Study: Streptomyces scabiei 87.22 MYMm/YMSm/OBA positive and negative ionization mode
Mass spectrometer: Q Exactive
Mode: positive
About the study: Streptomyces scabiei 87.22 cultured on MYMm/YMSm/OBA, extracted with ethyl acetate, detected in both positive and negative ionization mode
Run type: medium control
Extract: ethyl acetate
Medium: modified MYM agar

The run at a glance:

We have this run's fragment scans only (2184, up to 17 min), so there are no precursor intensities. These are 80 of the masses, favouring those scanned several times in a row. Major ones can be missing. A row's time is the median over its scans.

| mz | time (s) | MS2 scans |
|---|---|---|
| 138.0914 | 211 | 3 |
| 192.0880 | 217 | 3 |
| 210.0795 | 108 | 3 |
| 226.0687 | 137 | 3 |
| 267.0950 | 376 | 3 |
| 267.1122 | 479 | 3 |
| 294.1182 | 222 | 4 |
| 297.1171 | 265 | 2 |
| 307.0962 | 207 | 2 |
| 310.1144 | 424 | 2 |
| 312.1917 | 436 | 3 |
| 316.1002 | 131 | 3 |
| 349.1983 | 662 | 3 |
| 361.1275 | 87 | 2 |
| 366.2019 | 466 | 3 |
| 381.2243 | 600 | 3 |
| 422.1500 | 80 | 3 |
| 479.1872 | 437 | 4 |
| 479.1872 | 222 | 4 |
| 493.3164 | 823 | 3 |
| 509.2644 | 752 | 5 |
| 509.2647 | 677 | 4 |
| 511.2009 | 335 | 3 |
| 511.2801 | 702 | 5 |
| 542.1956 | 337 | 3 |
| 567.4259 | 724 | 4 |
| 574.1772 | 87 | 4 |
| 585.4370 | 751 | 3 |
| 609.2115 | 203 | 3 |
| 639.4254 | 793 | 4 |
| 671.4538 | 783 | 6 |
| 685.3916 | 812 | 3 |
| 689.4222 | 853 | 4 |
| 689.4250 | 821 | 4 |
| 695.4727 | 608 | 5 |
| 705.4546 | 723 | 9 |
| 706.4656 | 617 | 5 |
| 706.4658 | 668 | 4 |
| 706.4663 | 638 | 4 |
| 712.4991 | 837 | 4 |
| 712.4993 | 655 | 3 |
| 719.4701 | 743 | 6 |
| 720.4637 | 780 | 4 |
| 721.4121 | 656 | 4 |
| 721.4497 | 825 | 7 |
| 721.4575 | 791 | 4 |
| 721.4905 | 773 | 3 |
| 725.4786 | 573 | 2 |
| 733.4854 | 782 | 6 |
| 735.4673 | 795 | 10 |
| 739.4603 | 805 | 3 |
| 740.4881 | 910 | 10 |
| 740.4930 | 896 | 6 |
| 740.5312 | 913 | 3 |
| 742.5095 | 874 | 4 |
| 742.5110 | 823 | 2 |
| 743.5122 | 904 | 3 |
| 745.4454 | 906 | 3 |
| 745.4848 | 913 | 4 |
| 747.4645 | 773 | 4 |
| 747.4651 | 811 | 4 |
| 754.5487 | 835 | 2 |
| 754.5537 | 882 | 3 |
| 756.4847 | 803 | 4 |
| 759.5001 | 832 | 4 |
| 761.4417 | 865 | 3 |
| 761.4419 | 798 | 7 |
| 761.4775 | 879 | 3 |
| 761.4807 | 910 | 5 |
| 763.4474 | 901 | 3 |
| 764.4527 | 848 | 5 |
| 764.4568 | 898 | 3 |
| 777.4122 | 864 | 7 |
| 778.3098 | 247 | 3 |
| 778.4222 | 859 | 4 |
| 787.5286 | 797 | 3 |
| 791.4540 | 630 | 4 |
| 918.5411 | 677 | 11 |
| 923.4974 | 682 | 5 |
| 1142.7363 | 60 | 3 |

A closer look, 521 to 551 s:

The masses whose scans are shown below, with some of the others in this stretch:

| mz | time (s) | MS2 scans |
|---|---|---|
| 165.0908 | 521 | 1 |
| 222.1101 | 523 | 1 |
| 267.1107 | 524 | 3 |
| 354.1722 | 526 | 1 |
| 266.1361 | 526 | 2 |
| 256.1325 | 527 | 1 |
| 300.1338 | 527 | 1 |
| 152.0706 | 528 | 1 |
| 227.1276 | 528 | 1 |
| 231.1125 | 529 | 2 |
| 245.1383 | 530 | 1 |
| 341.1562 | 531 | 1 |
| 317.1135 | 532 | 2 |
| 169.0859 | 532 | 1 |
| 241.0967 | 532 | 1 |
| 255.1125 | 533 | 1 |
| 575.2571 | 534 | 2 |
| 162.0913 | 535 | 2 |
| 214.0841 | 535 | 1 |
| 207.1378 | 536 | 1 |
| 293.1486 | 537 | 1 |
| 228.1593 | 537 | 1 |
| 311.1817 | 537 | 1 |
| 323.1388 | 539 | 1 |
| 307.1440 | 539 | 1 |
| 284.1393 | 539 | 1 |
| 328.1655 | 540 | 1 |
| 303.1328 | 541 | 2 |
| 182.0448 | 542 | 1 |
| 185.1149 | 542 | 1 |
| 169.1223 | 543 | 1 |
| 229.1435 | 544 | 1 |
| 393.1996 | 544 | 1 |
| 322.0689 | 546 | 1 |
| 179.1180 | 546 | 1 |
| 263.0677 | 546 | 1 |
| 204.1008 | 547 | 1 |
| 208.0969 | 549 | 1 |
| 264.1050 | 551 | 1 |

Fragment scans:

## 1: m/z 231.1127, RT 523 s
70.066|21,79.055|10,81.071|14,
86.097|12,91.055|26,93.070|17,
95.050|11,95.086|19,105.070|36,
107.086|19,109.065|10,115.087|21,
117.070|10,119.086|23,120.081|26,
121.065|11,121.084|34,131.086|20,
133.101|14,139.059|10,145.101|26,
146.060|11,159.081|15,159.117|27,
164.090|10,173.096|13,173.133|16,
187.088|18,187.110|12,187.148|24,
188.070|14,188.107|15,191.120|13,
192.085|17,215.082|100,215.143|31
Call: Ion formula C13H15N2O2+; adduct and structure open. Another ion of the same compound would help confirm this.
Annotated peaks: 70.066 C4H8N+ | 79.055 C6H7+ | 81.071 C6H9+ | 91.055 C7H7+ | 93.070 C7H9+ | 95.050 C6H7O+ | 95.086 C7H11+ | 105.070 C8H9+ | 107.086 C8H11+ | 109.065 C7H9O+ | 115.087 C5H11N2O+ | 117.070 C9H9+ | 119.086 C9H11+ | 120.081 C8H10N+ | 121.065 C8H9O+ | 131.086 C10H11+ | 133.101 C10H13+ (loss of C3H2N2O2) | 145.101 C11H13+ (loss of C2H2N2O2) | 146.060 C9H8NO+ (loss of C4H7NO) | 159.081 C11H11O+ (loss of C2H4N2O) | 159.117 C12H15+ (loss of CN2O2) | 173.096 C12H13O+ (loss of CH2N2O) | 188.070 C11H10NO2+ (loss of C2H5N) | 188.107 C12H14NO+ (loss of HNCO) | 215.082 C12H11N2O2+ (loss of CH4)

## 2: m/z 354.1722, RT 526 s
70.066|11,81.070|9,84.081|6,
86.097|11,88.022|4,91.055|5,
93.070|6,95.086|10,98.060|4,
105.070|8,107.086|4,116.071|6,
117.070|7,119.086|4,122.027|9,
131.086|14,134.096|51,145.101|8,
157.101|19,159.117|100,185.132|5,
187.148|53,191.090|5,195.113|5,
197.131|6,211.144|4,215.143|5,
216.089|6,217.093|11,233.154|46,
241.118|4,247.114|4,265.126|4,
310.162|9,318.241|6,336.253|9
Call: Ion C18H28NO4S+, likely [M+H]+ of C18H27NO4S; structure open.
Annotated peaks: 70.066 C4H8N+ | 81.070 C6H9+ | 84.081 C5H10N+ | 86.097 C5H12N+ | 88.022 C3H6NS+ | 91.055 C7H7+ | 93.070 C7H9+ | 95.086 C7H11+ | 105.070 C8H9+ | 107.086 C8H11+ | 116.071 C5H10NO2+ | 117.070 C9H9+ | 119.086 C9H11+ | 122.027 C3H8NO2S+ | 131.086 C10H11+ | 134.096 C9H12N+ | 145.101 C11H13+ | 157.101 C12H13+ | 159.117 C12H15+ | 185.132 C14H17+ | 187.148 C14H19+ | 191.090 C12H15S+ | 215.143 C15H19O+ | 217.093 C13H15NS+• | 233.154 C15H21O2+ | 265.126 C15H21O2S+ (loss of C3H7NO2)

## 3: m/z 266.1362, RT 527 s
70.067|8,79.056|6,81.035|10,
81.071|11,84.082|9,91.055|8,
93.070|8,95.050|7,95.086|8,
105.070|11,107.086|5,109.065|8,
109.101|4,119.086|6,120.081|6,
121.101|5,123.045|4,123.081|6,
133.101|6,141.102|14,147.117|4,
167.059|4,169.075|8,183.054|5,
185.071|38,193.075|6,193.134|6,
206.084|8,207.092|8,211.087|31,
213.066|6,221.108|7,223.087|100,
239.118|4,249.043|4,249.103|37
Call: Low-mass fragments fit 141.102 C7H13N2O+, 123.081 C8H11O+, 109.065 C7H9O+, 107.086 C8H11+, 95.086 C7H11+, 95.050 C6H7O+, 93.070 C7H9+. No confident formula. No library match.

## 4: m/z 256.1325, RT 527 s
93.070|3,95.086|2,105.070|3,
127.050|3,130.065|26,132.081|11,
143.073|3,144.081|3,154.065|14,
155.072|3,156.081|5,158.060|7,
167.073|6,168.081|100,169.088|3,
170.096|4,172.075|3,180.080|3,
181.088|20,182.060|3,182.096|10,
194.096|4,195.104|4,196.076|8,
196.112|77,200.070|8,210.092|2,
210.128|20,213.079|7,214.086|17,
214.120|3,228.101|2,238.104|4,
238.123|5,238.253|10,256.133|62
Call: Ion formula C16H18NO2+; adduct and structure open.
Annotated peaks: 130.065 C9H8N+ | 132.081 C9H10N+ | 154.065 C11H8N+ | 156.081 C11H10N+ | 158.060 C10H8NO+ (loss of C6H10O) | 168.081 C12H10N+ (loss of C4H8O2) | 170.096 C12H12N+ (loss of C4H6O2) | 181.088 C13H11N+• | 182.096 C13H12N+ (loss of C3H6O2) | 196.076 C13H10NO+ (loss of C3H8O) | 196.112 C14H14N+ (loss of C2H4O2) | 200.070 C12H10NO2+ (loss of C4H8) | 210.128 C15H16N+ (loss of CH2O2) | 214.086 C13H12NO2+ (loss of C3H6) | 238.123 C16H16NO+ (loss of H2O) | 256.133 C16H18NO2+ (precursor)

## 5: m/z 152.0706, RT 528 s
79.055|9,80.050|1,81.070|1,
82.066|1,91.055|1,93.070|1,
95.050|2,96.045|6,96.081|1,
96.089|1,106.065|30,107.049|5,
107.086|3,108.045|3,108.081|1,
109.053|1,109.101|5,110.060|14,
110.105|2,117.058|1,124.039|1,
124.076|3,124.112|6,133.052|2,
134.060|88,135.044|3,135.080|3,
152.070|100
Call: Ion formula C8H10NO2+; adduct and structure open.
Annotated peaks: 79.055 C6H7+ (loss of C2H3NO2) | 96.045 C5H6NO+ (loss of C3H4O) | 106.065 C7H8N+ (loss of CH2O2) | 107.049 C7H7O+ (loss of CH3NO) | 110.060 C6H8NO+ (loss of C2H2O) | 134.060 C8H8NO+ (loss of H2O) | 152.070 C8H10NO2+ (precursor)

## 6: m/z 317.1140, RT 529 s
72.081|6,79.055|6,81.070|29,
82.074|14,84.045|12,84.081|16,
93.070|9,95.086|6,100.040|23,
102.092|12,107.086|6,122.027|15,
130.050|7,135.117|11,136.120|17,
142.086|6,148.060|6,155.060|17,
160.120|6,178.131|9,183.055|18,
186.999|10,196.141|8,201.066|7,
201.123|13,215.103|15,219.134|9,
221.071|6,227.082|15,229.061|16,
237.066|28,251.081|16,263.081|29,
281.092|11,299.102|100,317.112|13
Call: Ion C16H17N2O5+, likely [M+H]+ of C16H16N2O5; structure open. This scan alone may not settle the call.
Annotated peaks: 72.081 C4H10N+ | 79.055 C6H7+ | 81.070 C6H9+ | 84.045 C4H6NO+ | 84.081 C5H10N+ | 93.070 C7H9+ | 95.086 C7H11+ | 100.040 C4H6NO2+ | 107.086 C8H11+ | 130.050 C5H8NO3+ | 142.086 C7H12NO2+ | 148.060 C5H10NO4+ | 155.060 C10H7N2+ | 183.055 C11H7N2O+ | 201.066 C11H9N2O2+ | 221.071 C14H9N2O+ | 227.082 C13H11N2O2+ (loss of C3H6O3) | 229.061 C12H9N2O3+ (loss of C4H8O2) | 237.066 C14H9N2O2+ | 251.081 C15H11N2O2+ | 263.081 C16H11N2O2+ (loss of 3 H2O) | 281.092 C16H13N2O3+ (loss of 2 H2O) | 317.112 C16H17N2O5+ (precursor)

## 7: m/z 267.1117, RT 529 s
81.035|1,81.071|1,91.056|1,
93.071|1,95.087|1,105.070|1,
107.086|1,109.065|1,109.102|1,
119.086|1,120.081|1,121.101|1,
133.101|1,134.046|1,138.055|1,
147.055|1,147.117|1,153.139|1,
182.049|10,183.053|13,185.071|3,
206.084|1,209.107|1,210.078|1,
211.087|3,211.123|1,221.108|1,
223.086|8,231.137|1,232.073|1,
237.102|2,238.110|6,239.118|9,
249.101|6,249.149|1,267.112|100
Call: Reads as calcium adduct ion (CaC10H22NO3Na+).

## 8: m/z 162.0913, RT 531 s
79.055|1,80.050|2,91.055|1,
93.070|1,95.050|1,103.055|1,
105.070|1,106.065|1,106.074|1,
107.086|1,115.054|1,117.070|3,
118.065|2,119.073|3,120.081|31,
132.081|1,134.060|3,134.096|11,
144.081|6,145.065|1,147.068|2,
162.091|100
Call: Ion formula C10H12NO+; adduct and structure open.
Annotated peaks: 80.050 C5H6N+ (loss of C5H6O) | 91.055 C7H7+ (loss of C3H5NO) | 93.070 C7H9+ (loss of C3H3NO) | 95.050 C6H7O+ (loss of C4H5N) | 103.055 C8H7+ (loss of C2H5NO) | 106.065 C7H8N+ (loss of C3H4O) | 117.070 C9H9+ (loss of CH3NO) | 118.065 C8H8N+ (loss of C2H4O) | 120.081 C8H10N+ (loss of C2H2O) | 134.060 C8H8NO+ (loss of C2H4) | 134.096 C9H12N+ (loss of CO) | 144.081 C10H10N+ (loss of H2O) | 162.091 C10H12NO+ (precursor)

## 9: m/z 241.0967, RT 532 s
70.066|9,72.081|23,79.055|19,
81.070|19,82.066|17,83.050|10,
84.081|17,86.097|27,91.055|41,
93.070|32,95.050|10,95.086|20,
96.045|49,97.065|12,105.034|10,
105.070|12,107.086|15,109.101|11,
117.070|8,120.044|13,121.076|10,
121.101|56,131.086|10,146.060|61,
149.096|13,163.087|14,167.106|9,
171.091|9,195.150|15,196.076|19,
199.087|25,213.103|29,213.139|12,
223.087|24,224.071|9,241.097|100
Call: Formula C14H12N2O2 ([M+H]+), rings plus double bonds: 10. No structure assigned.
Annotated peaks: 70.066 C4H8N+ | 79.055 C6H7+ | 81.070 C6H9+ | 82.066 C5H8N+ | 83.050 C5H7O+ | 91.055 C7H7+ | 93.070 C7H9+ | 95.050 C6H7O+ | 96.045 C5H6NO+ | 97.065 C6H9O+ | 105.034 C7H5O+ | 105.070 C8H9+ | 117.070 C9H9+ | 120.044 C7H6NO+ | 121.076 C7H9N2+ | 131.086 C10H11+ | 146.060 C9H8NO+ (loss of C5H5NO) | 171.091 C11H11N2+ (loss of C3H2O2) | 196.076 C13H10NO+ (loss of CH3NO) | 199.087 C12H11N2O+ (loss of C2H2O) | 213.103 C13H13N2O+ (loss of CO) | 223.087 C14H11N2O+ (loss of H2O) | 224.071 C14H10NO2+ (loss of NH3) | 241.097 C14H13N2O2+ (precursor)

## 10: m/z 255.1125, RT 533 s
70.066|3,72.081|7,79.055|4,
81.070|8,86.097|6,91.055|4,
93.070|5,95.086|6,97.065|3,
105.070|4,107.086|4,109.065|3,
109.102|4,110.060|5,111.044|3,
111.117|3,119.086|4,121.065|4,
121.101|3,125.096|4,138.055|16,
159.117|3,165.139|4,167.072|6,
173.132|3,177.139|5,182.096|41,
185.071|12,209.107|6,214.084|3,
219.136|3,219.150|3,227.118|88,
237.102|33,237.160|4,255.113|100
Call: Ion C15H15N2O2+, likely [M+H]+ of C15H14N2O2; structure open.
Annotated peaks: 79.055 C6H7+ | 81.070 C6H9+ | 91.055 C7H7+ | 93.070 C7H9+ | 95.086 C7H11+ | 107.086 C8H11+ | 110.060 C6H8NO+ | 119.086 C9H11+ | 121.065 C8H9O+ | 138.055 C7H8NO2+ | 182.096 C13H12N+ (loss of C2H3NO2) | 185.071 C11H9N2O+ (loss of C4H6O) | 209.107 C14H13N2+ (loss of CH2O2) | 227.118 C14H15N2O+ (loss of CO) | 237.102 C15H13N2O+ (loss of H2O) | 255.113 C15H15N2O2+ (precursor)
Chance of each structure for C15H14N2O2 [M+H]+: 1-propan-2-yl-9H-pyrido[3,4-b]indole-3-carboxylic acid, CC(C)c1nc(C(=O)O)cc2c1[nH]c1ccccc12: 26% | 1-propyl-9H-pyrido[3,4-b]indole-3-carboxylic acid, CCCc1nc(C(=O)O)cc2c1[nH]c1ccccc12: 4% | other: 70%

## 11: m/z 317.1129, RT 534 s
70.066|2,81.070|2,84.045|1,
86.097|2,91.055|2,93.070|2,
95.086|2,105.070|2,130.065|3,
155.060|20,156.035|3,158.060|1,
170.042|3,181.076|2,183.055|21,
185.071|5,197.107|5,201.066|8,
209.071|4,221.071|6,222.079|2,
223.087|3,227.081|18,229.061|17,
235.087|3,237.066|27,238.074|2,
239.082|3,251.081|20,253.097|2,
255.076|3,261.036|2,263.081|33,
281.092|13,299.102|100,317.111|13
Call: Ion C16H17N2O5+, likely [M+H]+ of C16H16N2O5; structure open.
Annotated peaks: 155.060 C10H7N2+ | 183.055 C11H7N2O+ | 185.071 C11H9N2O+ | 197.107 C13H13N2+ | 201.066 C11H9N2O2+ | 221.071 C14H9N2O+ | 227.081 C13H11N2O2+ (loss of C3H6O3) | 229.061 C12H9N2O3+ (loss of C4H8O2) | 237.066 C14H9N2O2+ | 251.081 C15H11N2O2+ | 263.081 C16H11N2O2+ (loss of 3 H2O) | 281.092 C16H13N2O3+ (loss of 2 H2O) | 299.102 C16H15N2O4+ (loss of H2O) | 317.111 C16H17N2O5+ (precursor)

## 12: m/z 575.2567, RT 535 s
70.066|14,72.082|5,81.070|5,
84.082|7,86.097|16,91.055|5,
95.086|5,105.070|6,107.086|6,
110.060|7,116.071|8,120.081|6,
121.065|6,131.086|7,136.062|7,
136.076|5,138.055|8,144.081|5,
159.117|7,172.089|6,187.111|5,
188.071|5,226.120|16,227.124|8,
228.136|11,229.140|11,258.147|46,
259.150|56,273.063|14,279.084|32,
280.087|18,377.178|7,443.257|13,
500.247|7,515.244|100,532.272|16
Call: Low-mass fragments fit 159.117 C12H15+, 144.081 C10H10N+, 138.055 C7H8NO2+, 136.076 C8H10NO+, 136.062 C5H6N5+, 131.086 C10H11+, 121.065 C8H9O+, 120.081 C8H10N+, 116.071 C5H10NO2+, 110.060 C6H8NO+, 107.086 C8H11+, 105.070 C8H9+, 95.086 C7H11+, 86.097 C5H12N+, 81.070 C6H9+. Commonly read as 86.097 (leucine or isoleucine immonium), though other structures fit. No confident formula. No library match.

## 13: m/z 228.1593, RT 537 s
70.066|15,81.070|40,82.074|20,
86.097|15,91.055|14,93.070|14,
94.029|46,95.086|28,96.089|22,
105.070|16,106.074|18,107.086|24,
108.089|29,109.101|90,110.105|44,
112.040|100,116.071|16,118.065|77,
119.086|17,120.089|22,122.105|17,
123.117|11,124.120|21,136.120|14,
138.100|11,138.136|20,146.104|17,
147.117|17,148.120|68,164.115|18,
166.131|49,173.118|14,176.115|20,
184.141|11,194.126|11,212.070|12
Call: Ion formula C12H22NO3+; adduct and structure open.
Annotated peaks: 70.066 C4H8N+ | 81.070 C6H9+ | 86.097 C5H12N+ | 91.055 C7H7+ | 93.070 C7H9+ | 94.029 C5H4NO+ | 95.086 C7H11+ | 105.070 C8H9+ | 107.086 C8H11+ | 109.101 C8H13+ | 112.040 C5H6NO2+ | 116.071 C5H10NO2+ | 118.065 C8H8N+ | 119.086 C9H11+ | 123.117 C9H15+ | 147.117 C11H15+ | 173.118 C9H17O3+ (loss of C3H5N)

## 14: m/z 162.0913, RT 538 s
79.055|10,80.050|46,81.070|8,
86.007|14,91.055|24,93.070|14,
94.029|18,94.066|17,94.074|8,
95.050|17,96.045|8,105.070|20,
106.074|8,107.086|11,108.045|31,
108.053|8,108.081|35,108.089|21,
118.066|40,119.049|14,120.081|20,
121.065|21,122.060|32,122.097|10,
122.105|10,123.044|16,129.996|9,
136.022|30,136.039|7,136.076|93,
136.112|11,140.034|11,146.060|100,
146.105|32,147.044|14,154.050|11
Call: Ion formula C10H12NO+; adduct and structure open.
Annotated peaks: 79.055 C6H7+ (loss of C4H5NO) | 80.050 C5H6N+ (loss of C5H6O) | 81.070 C6H9+ (loss of C4H3NO) | 91.055 C7H7+ (loss of C3H5NO) | 93.070 C7H9+ (loss of C3H3NO) | 94.029 C5H4NO+ (loss of C5H8) | 94.066 C6H8N+ (loss of C4H4O) | 95.050 C6H7O+ (loss of C4H5N) | 96.045 C5H6NO+ (loss of C5H6) | 105.070 C8H9+ (loss of C2H3NO) | 107.086 C8H11+ (loss of C2HNO) | 108.045 C6H6NO+ (loss of C4H6) | 108.081 C7H10N+ (loss of C3H2O) | 118.066 C8H8N+ (loss of C2H4O) | 119.049 C8H7O+ (loss of C2H5N) | 120.081 C8H10N+ (loss of C2H2O) | 121.065 C8H9O+ (loss of C2H3N) | 122.060 C7H8NO+ (loss of C3H4) | 136.076 C8H10NO+ (loss of C2H2) | 146.060 C9H8NO+ (loss of CH4)

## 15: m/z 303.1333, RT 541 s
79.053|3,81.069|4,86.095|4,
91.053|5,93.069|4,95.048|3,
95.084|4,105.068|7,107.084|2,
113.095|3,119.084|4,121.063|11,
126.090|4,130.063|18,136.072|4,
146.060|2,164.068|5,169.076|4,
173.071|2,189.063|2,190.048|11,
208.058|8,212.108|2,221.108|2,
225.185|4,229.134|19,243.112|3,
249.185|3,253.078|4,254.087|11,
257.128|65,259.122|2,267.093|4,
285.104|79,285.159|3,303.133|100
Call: Losses from the precursor: CH2O2 to 257.128, C2H2O3 to 229.134. No confident formula. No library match.

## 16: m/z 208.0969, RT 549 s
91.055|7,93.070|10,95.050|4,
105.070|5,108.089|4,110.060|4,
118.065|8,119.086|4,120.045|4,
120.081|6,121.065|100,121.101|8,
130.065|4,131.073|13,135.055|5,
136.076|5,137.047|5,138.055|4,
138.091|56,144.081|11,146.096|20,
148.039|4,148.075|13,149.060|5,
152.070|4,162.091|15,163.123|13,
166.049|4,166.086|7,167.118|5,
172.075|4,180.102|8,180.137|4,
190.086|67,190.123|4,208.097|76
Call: Ion C11H14NO3+, likely [M+H]+ of C11H13NO3; structure open.
Annotated peaks: 91.055 C7H7+ | 93.070 C7H9+ | 95.050 C6H7O+ | 105.070 C8H9+ | 118.065 C8H8N+ (loss of C3H6O3) | 119.086 C9H11+ (loss of C2H3NO3) | 120.045 C7H6NO+ (loss of C4H8O2) | 120.081 C8H10N+ (loss of C3H4O3) | 121.065 C8H9O+ (loss of C3H5NO2) | 121.101 C9H13+ (loss of C2HNO3) | 130.065 C9H8N+ (loss of C2H6O3) | 131.073 C9H9N+• | 136.076 C8H10NO+ (loss of C3H4O2) | 138.055 C7H8NO2+ (loss of C4H6O) | 138.091 C8H12NO+ (loss of C3H2O2) | 144.081 C10H10N+ (loss of CH2O2 + H2O) | 146.096 C10H12N+ (loss of CH2O3) | 148.075 C9H10NO+ (loss of C2H4O2) | 149.060 C9H9O2+ (loss of C2H5NO) | 162.091 C10H12NO+ (loss of CH2O2) | 166.049 C8H8NO3+ (loss of C3H6) | 166.086 C9H12NO2+ (loss of C2H2O) | 172.075 C11H10NO+ (loss of 2 H2O) | 180.102 C10H14NO2+ (loss of CO) | 190.086 C11H12NO2+ (loss of H2O) | 208.097 C11H14NO3+ (precursor)

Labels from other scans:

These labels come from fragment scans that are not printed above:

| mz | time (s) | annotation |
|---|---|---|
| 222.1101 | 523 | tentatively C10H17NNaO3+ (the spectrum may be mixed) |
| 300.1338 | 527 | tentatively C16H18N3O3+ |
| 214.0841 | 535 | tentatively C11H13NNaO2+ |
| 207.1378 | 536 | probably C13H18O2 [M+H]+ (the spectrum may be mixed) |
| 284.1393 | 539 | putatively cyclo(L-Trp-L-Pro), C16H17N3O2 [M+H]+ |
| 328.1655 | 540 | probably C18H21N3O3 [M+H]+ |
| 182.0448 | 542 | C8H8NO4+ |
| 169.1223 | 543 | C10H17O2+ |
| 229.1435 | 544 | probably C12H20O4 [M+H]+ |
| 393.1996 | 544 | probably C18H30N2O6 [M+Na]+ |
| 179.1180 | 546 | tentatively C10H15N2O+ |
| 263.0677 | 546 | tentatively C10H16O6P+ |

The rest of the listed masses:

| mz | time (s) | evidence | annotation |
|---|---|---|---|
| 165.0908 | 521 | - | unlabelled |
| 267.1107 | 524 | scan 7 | probably a calcium adduct ion |
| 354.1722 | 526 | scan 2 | probably C18H27NO4S [M+H]+ |
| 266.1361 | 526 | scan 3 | unlabelled |
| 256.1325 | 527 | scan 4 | C16H18NO2+ |
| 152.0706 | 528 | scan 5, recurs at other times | C8H10NO2+ (perhaps background, or a peak's tail) |
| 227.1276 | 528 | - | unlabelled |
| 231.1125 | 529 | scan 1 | probably C13H15N2O2+ |
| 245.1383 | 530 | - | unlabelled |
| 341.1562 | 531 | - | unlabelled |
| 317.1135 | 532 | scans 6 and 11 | probably C16H16N2O5 [M+H]+ |
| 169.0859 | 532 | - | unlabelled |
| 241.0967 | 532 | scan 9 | probably C14H12N2O2 [M+H]+ |
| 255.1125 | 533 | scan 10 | probably C15H14N2O2 [M+H]+ |
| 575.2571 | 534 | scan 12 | unlabelled |
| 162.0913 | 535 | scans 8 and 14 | C10H12NO+ |
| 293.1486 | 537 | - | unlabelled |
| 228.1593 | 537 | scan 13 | C12H22NO3+ |
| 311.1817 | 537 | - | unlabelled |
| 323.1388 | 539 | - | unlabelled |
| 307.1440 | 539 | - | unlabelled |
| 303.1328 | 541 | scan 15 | unlabelled |
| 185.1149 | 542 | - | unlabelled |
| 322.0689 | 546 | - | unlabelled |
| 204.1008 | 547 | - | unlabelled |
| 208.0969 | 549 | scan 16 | probably C11H13NO3 [M+H]+ |
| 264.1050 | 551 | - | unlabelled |